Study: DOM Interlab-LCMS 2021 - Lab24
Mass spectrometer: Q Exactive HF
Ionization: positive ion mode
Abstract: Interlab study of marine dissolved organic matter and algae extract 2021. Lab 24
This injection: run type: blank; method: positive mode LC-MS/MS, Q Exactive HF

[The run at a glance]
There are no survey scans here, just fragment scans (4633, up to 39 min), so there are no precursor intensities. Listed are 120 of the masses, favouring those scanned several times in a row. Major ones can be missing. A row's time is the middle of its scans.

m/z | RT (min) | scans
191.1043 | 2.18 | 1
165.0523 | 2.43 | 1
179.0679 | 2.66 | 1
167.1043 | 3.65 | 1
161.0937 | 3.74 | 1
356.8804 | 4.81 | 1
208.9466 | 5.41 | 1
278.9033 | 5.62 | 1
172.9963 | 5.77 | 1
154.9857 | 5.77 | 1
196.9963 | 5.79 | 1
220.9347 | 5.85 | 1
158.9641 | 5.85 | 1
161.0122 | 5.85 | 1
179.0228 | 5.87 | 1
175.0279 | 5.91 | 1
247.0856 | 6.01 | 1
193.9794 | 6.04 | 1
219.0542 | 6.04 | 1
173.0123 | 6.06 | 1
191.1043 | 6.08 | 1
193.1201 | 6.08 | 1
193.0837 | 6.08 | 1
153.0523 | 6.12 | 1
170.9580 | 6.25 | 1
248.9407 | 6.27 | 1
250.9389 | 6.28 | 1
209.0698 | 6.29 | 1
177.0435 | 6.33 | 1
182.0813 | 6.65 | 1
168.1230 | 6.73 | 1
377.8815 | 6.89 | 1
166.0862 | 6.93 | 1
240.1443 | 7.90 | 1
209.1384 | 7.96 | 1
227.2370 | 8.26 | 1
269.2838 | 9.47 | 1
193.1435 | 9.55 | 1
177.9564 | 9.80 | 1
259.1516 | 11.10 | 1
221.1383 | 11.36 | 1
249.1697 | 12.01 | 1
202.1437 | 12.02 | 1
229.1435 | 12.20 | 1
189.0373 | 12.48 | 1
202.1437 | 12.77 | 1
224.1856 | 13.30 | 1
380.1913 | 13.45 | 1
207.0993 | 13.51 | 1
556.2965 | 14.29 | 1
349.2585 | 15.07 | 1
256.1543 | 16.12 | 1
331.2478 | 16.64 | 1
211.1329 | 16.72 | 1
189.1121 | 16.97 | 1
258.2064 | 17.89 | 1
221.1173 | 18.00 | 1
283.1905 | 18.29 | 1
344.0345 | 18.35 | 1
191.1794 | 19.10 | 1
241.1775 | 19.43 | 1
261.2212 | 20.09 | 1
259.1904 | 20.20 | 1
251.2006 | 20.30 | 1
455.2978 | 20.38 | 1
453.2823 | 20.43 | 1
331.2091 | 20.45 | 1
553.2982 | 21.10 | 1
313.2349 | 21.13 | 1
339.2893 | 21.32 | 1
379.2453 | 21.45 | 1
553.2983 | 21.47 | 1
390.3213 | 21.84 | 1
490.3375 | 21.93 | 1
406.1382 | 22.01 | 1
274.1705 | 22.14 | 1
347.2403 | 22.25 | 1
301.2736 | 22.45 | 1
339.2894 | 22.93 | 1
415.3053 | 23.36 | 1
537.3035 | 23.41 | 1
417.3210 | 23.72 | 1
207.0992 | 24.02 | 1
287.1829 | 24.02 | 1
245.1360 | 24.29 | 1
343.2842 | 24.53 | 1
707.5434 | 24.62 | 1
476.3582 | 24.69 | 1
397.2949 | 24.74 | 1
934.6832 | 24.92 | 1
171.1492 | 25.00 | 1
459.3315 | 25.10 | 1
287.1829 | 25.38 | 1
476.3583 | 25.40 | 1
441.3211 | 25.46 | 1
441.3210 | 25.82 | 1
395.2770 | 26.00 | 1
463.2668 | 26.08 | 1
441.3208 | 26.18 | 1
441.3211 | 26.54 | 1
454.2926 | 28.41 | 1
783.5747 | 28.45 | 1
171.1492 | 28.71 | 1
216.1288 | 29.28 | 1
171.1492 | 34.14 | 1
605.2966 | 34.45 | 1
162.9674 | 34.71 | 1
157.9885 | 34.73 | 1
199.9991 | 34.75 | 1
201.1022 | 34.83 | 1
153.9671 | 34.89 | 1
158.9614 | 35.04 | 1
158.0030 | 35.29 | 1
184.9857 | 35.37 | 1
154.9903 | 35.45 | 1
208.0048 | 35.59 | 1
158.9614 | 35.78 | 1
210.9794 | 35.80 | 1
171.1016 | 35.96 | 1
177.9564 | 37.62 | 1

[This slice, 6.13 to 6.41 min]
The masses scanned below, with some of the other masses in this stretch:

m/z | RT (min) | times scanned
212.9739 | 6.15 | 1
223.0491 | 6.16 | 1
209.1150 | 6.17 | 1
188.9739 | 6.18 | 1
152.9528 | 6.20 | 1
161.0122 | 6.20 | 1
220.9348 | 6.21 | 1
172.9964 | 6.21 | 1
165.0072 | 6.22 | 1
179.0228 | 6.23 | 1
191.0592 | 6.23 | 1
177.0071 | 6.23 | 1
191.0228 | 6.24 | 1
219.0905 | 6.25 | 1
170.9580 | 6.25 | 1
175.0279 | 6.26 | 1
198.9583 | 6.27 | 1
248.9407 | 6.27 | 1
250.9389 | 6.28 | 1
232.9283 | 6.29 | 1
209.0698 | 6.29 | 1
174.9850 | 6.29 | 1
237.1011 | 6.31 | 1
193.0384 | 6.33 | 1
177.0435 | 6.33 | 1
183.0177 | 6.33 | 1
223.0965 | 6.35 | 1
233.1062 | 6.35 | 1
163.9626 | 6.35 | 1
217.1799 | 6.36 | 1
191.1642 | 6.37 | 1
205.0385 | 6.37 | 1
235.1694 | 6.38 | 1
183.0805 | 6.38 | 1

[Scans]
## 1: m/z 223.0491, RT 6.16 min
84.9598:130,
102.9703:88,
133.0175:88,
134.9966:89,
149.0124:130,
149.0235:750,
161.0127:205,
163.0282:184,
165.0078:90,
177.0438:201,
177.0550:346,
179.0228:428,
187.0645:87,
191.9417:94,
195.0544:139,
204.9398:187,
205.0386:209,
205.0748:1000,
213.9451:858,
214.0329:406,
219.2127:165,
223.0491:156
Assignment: Mass differences fit H2O to 205.0386, CO to 195.0544, CH2O2 to 177.0438, C2H4O2 to 163.0282. Formula: undetermined. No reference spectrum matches.

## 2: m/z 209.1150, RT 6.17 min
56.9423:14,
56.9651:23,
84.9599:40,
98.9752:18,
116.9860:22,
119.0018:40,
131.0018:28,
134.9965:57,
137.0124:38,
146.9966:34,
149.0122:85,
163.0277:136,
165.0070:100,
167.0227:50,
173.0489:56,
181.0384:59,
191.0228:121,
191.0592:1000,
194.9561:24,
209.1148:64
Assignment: Tentative composition C10H18NaO3+. Another ion of the same compound would help confirm this. Some main peaks are unassigned, so the spectrum may be mixed.

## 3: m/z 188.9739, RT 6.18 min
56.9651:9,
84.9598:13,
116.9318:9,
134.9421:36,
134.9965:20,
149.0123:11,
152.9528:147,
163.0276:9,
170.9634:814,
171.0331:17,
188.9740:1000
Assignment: Likely inorganic or metal-containing ion.

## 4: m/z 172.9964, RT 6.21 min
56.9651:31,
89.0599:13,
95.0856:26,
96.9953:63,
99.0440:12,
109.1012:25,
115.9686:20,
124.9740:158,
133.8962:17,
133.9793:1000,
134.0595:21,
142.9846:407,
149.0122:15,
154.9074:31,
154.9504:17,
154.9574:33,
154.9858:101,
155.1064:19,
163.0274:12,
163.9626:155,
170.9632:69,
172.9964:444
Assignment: Likely inorganic or metal-containing ion.

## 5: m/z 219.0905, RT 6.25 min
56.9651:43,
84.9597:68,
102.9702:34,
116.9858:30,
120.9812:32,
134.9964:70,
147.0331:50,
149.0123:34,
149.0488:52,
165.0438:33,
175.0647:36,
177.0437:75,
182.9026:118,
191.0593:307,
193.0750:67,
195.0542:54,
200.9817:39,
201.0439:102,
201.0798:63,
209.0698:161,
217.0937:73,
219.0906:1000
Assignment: Likely calcium adduct ion: CaC8H19O4+.

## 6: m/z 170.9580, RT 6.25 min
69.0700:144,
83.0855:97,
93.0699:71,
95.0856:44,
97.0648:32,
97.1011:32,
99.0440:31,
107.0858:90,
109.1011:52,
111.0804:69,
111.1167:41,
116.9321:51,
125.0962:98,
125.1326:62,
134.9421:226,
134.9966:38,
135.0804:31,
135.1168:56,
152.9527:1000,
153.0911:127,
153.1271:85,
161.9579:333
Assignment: Likely inorganic or metal-containing ion.

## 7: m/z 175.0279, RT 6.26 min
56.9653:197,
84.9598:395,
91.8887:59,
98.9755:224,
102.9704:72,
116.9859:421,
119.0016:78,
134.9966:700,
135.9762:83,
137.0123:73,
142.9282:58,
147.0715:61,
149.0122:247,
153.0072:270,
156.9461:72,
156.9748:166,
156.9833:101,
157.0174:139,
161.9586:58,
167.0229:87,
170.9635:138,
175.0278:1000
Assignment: Likely calcium adduct ion: CaC5H11O4+.

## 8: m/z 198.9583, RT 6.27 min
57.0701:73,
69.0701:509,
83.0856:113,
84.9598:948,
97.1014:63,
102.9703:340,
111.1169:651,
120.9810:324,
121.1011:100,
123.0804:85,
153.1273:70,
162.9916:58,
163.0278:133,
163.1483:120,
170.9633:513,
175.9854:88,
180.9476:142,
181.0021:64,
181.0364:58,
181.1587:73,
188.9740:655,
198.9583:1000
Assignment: Likely inorganic or metal-containing ion.

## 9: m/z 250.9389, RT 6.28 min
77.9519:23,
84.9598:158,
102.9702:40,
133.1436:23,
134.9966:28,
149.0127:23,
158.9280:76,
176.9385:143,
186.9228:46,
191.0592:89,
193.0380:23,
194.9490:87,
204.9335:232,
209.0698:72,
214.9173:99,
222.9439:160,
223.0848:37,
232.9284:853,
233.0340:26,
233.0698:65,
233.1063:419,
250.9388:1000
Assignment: Likely inorganic or metal-containing ion.

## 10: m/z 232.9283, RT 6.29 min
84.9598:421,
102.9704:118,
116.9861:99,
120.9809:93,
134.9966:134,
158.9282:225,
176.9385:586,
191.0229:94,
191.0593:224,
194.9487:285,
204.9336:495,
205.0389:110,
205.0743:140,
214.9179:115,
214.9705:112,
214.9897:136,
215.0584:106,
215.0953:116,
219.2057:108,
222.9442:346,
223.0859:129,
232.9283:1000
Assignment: Likely inorganic or metal-containing ion. A better scan would help confirm this.

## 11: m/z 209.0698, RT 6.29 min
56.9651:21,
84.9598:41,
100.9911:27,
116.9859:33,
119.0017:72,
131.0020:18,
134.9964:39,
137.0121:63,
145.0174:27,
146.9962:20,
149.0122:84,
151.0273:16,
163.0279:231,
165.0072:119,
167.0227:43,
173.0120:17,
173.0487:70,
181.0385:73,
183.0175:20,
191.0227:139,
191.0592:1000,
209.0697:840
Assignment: Likely metal adduct ion.

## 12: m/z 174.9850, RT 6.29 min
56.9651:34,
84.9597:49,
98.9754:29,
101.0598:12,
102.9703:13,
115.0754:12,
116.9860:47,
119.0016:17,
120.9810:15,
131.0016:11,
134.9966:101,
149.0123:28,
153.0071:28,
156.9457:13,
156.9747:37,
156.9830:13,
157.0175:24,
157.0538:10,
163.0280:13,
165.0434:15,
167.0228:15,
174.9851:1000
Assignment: Mass differences fit H2O to 156.9747. Formula: undetermined. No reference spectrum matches.

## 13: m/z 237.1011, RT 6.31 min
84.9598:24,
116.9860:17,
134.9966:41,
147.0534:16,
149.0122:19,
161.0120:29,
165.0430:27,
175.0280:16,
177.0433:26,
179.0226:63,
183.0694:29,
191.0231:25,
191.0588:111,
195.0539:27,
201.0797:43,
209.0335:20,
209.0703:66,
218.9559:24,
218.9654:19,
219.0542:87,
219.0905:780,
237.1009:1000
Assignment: Mass differences fit H2O to 219.0905, C2H6O to 191.0588. Formula: undetermined. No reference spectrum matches.

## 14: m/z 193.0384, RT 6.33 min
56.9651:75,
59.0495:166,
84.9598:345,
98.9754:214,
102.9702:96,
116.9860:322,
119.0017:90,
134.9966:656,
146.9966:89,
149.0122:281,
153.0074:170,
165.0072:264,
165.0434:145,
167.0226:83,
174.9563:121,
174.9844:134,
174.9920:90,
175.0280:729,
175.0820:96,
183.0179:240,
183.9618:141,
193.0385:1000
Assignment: Likely calcium adduct ion: CaC5H13O5+.

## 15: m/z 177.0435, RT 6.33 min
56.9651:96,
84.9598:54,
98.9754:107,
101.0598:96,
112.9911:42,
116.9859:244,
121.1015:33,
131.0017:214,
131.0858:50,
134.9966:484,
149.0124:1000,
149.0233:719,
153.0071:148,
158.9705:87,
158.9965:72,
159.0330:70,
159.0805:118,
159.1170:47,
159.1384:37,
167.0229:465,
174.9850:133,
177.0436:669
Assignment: Likely calcium adduct ion: CaC5H13O4+.

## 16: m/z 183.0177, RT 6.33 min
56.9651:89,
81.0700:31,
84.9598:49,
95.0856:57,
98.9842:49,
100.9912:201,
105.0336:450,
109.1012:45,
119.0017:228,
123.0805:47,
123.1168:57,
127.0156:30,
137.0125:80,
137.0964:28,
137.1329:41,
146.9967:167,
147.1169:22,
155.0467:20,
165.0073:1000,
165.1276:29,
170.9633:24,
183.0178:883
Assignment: Mass differences fit H2O to 165.0073, 2 H2O to 146.9967, CH2O2 + H2O to 119.0017. Formula: undetermined. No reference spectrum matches.

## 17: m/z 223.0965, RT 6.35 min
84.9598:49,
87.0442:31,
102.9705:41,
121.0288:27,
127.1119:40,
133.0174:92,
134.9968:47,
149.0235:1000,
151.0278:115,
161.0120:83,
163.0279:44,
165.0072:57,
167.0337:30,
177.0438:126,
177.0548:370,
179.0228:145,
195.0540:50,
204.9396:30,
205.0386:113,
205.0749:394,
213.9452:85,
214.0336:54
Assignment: [M+H]+ of C12H14O4; best candidate, uncertain: Diethyl phthalate, CCOC(=O)c1ccccc1C(=O)OCC.
Structure candidates for C12H14O4 [M+H]+, most likely first: Diethyl phthalate, CCOC(=O)c1ccccc1C(=O)OCC: 0.56; not listed: 0.44
Assigned peaks: m/z 149.0235 C8H5O3+ loss of C4H10O; m/z 177.0548 C10H9O3+ loss of C2H6O

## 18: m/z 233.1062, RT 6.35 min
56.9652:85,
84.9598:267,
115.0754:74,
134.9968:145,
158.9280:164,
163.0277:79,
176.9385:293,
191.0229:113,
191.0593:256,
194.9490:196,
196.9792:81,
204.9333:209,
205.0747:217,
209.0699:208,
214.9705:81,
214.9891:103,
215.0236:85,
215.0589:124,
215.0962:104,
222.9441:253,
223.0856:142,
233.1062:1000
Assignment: Mass differences fit H2O to 215.0962, C2H4 to 205.0747, C3H6 to 191.0593. Low-mass fragments fit 115.0754 C6H11O2+. Formula: undetermined. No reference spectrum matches.

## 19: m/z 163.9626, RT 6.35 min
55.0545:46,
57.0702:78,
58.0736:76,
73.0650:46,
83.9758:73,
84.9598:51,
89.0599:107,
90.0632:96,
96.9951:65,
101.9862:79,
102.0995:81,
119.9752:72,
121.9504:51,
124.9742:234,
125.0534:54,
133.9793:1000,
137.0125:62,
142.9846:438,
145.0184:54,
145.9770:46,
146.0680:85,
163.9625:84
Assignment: Likely inorganic or metal-containing ion. A better scan would help confirm this.

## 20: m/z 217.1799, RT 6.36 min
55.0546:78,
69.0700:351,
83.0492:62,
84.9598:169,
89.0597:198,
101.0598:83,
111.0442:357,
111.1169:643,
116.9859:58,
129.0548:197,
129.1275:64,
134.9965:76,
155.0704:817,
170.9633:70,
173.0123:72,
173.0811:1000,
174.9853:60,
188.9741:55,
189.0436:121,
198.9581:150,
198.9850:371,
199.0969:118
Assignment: Ion C12H25O3+, likely [M+H]+ of C12H24O3; structure open.

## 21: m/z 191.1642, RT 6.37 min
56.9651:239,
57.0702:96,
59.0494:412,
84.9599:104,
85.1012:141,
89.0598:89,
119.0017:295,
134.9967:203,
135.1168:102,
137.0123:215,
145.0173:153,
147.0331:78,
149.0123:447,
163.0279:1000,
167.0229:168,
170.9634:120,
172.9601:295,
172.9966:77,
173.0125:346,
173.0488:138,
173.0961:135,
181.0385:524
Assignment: Tentative composition C10H23O3+. A better scan would help confirm this.

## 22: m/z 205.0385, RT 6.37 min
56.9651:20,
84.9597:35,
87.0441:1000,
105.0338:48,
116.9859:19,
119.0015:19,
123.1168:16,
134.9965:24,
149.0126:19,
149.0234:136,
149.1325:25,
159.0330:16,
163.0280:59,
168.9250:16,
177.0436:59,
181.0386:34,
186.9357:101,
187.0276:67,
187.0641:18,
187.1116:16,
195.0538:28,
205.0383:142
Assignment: Likely calcium adduct ion: CaC6H13O5+.

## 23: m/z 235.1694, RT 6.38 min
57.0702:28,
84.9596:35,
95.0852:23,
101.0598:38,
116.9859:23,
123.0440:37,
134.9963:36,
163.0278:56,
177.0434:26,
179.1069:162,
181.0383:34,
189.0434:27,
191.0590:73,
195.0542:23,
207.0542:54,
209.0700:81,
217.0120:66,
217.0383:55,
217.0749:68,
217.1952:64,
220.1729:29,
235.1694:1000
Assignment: Ion C15H23O2+, likely [M+H]+ of C15H22O2; structure open.

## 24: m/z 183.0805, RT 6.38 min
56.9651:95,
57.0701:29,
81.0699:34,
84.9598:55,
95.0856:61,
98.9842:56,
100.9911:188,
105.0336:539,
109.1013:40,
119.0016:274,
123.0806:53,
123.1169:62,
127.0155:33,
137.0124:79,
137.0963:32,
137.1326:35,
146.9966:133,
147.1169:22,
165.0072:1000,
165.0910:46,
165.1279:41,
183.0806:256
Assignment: Composition C13H11O+; not identified further. A better scan would help confirm this.

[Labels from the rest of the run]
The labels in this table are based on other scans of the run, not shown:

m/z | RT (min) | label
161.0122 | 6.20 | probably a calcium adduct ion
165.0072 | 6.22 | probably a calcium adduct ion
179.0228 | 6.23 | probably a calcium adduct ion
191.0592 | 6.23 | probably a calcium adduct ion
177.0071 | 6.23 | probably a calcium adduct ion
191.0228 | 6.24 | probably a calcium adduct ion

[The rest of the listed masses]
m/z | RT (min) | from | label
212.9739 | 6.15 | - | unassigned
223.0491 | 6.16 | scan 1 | unassigned
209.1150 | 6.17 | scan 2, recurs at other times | tentatively C10H18NaO3+ (the spectrum may be mixed) (perhaps background, or a peak's tail)
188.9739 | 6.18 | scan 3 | probably an inorganic or metal-containing ion
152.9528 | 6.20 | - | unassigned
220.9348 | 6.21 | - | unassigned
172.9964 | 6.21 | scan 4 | probably an inorganic or metal-containing ion
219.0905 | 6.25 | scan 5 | probably a calcium adduct ion
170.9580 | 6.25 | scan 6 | probably an inorganic or metal-containing ion
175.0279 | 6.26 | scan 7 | probably a calcium adduct ion
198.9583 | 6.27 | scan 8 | probably an inorganic or metal-containing ion
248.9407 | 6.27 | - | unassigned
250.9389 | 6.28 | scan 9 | probably an inorganic or metal-containing ion
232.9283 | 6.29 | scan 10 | probably an inorganic or metal-containing ion
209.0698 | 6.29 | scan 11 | probably a metal adduct ion
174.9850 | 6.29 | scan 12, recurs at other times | unassigned (perhaps background, or a peak's tail)
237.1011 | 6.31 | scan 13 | unassigned
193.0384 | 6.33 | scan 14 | probably a calcium adduct ion
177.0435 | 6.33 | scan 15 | probably a calcium adduct ion
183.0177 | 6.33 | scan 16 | unassigned
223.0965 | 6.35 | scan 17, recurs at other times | tentatively Diethyl phthalate, C12H14O4 [M+H]+, usually a lab contaminant (perhaps background, or a peak's tail)
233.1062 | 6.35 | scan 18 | unassigned
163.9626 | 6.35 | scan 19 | probably an inorganic or metal-containing ion
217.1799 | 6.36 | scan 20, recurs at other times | probably C12H24O3 [M+H]+ (perhaps background, or a peak's tail)
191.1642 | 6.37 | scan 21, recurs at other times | tentatively C10H23O3+ (perhaps background, or a peak's tail)
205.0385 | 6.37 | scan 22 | probably a calcium adduct ion
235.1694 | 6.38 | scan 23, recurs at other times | probably C15H22O2 [M+H]+ (perhaps background, or a peak's tail)
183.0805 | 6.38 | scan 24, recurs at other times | probably C13H11O+ (perhaps background, or a peak's tail)